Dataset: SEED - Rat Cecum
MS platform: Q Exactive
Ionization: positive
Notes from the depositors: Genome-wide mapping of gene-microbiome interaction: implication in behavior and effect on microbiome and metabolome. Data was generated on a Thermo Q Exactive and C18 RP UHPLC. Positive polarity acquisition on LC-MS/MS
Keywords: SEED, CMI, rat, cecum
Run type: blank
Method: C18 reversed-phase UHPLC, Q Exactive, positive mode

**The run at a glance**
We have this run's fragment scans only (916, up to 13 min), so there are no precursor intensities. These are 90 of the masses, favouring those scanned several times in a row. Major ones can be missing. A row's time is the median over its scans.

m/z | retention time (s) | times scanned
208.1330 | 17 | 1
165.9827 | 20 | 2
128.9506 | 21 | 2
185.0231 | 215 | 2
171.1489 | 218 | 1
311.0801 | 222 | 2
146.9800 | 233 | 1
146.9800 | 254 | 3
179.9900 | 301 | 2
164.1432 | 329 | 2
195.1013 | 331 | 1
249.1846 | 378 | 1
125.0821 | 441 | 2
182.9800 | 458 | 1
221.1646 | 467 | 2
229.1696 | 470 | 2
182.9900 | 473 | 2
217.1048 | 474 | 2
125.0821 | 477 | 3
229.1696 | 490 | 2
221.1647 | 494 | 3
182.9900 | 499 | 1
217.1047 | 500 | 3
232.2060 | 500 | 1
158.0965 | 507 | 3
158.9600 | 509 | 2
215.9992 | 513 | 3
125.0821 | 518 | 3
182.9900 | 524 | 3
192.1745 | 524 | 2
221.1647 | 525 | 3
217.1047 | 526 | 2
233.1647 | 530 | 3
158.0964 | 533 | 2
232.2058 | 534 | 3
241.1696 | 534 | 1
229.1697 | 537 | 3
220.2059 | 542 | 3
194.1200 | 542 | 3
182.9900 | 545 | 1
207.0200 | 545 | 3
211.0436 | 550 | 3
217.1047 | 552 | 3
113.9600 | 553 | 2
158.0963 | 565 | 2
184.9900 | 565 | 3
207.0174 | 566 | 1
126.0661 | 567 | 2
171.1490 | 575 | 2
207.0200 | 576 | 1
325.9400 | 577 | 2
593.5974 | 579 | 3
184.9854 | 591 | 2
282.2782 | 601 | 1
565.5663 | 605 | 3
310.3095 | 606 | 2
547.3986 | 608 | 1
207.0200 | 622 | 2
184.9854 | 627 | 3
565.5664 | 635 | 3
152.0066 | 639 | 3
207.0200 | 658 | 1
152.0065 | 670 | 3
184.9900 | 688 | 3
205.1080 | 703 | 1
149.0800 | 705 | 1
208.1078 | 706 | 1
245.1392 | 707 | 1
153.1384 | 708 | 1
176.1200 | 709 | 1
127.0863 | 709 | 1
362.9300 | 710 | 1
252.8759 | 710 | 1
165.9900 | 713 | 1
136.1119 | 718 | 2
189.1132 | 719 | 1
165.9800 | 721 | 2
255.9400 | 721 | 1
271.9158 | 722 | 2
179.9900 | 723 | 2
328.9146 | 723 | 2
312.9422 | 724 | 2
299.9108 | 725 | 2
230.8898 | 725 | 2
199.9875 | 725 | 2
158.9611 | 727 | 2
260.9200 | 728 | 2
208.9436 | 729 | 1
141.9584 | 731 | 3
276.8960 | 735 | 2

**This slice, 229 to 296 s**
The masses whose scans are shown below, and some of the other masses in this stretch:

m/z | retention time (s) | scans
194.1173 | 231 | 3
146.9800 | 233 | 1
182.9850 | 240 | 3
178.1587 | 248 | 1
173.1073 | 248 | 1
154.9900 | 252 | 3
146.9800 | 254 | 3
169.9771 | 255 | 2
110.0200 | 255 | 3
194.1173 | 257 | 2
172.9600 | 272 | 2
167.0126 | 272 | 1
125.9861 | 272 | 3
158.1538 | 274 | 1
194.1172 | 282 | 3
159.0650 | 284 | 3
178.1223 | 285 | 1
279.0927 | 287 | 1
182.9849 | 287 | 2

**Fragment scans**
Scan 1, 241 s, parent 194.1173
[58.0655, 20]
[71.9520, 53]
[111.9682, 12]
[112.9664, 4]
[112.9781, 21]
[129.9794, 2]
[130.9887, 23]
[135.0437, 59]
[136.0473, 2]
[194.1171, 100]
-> Ion C11H16NO2+, likely [M]+ of C11H16NO2; structure open.

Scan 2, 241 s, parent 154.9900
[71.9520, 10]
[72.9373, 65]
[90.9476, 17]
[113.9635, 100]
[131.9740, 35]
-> Likely inorganic or metal-containing ion.

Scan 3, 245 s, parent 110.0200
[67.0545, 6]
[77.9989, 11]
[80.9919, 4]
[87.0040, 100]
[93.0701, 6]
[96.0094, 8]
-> Likely inorganic or metal-containing ion. A better scan would help confirm this.

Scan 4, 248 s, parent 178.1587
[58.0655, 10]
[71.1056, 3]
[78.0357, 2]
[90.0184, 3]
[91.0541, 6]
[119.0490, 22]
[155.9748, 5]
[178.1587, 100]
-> Best ion formula, uncertain: C12H20N+.

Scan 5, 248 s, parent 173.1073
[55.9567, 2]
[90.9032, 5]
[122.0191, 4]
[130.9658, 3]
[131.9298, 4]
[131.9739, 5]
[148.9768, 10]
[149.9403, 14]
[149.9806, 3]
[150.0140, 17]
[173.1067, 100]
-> The ion is C11H13N2+. A better scan would help confirm this.

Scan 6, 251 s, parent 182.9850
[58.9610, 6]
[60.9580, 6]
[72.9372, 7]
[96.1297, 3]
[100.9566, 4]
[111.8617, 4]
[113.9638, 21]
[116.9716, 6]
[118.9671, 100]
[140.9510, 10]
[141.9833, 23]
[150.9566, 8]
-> Likely inorganic or metal-containing ion.

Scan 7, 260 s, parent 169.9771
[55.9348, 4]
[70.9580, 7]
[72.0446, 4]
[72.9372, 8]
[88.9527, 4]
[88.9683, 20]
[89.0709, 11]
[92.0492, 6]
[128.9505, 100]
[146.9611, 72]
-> Likely inorganic or metal-containing ion.

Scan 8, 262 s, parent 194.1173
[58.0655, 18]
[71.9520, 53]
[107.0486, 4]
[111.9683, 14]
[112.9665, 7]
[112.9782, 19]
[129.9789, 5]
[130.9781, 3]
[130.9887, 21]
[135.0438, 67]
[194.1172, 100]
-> Ion C11H16NO2+, likely [M]+ of C11H16NO2; structure open.

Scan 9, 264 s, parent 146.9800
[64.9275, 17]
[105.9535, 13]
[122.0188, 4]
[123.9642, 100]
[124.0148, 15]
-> Likely inorganic or metal-containing ion. A better scan would help confirm this.

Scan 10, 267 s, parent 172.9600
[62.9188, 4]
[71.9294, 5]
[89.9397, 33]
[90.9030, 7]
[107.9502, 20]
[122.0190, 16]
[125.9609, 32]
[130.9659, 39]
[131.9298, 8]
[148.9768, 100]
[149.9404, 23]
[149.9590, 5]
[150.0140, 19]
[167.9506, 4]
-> Likely inorganic or metal-containing ion.

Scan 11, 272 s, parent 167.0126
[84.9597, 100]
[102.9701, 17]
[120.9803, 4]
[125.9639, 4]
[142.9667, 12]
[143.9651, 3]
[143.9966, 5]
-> Likely inorganic or metal-containing ion.

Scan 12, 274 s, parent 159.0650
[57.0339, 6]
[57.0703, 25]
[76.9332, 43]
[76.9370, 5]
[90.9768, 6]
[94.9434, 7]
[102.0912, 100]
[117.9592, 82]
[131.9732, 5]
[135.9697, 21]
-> Likely inorganic or metal-containing ion. A better scan would help confirm this.

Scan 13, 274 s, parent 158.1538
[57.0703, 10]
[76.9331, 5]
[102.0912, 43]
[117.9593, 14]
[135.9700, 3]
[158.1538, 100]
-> Ion C9H20NO+, likely [M+H]+ of C9H19NO; structure open.
Peak formulas, by exact mass:
  57.0703 C4H9+
  102.0912 C5H12NO+ (loss of C4H8)
  158.1538 C9H20NO+ precursor

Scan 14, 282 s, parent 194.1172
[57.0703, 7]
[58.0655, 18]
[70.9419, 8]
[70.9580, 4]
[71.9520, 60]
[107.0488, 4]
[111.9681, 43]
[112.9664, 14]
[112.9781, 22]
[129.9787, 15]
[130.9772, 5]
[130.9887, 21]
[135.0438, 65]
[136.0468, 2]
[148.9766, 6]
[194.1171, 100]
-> Ion C11H16NO2+, likely [M]+ of C11H16NO2; structure open.

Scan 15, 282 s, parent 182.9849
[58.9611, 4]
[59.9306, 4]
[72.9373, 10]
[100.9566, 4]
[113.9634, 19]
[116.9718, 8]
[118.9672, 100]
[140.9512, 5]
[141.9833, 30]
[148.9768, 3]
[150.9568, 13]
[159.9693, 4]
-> Likely inorganic or metal-containing ion.

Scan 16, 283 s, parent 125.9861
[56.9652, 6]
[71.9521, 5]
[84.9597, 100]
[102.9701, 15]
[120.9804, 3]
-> Reads as calcium adduct ion (CaC3H4NO2+).

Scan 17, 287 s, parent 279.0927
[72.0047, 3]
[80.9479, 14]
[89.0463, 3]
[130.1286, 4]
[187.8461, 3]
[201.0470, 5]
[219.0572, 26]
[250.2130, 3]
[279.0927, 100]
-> Best ion formula, uncertain: C18H16OP+.

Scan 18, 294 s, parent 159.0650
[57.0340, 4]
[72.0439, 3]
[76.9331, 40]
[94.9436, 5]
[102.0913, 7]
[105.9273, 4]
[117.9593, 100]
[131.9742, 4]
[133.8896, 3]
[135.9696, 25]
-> Likely inorganic or metal-containing ion.

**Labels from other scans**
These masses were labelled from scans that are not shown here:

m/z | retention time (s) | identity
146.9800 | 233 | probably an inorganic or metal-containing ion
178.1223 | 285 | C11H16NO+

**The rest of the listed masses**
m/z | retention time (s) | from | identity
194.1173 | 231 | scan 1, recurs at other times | probably C11H16NO2 [M]+ (perhaps background, or a peak's tail)
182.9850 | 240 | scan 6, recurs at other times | probably an inorganic or metal-containing ion (perhaps background, or a peak's tail)
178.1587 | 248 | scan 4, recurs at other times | tentatively C12H20N+ (perhaps background, or a peak's tail)
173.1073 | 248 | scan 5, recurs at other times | probably C11H13N2+ (perhaps background, or a peak's tail)
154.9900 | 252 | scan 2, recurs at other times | probably an inorganic or metal-containing ion (perhaps background, or a peak's tail)
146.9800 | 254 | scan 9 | probably an inorganic or metal-containing ion
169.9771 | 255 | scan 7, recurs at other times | probably an inorganic or metal-containing ion (perhaps background, or a peak's tail)
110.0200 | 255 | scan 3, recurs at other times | probably an inorganic or metal-containing ion (perhaps background, or a peak's tail)
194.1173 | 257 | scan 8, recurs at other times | probably C11H16NO2 [M]+ (perhaps background, or a peak's tail)
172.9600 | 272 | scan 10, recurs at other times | probably an inorganic or metal-containing ion (perhaps background, or a peak's tail)
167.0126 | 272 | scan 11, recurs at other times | probably an inorganic or metal-containing ion (perhaps background, or a peak's tail)
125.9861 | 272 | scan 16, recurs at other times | probably a calcium adduct ion (perhaps background, or a peak's tail)
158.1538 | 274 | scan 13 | probably C9H19NO [M+H]+
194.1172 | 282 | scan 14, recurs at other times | probably C11H16NO2 [M]+ (perhaps background, or a peak's tail)
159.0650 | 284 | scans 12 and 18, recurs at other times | probably an inorganic or metal-containing ion (perhaps background, or a peak's tail)
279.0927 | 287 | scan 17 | tentatively C18H16OP+
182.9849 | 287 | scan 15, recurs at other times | probably an inorganic or metal-containing ion (perhaps background, or a peak's tail)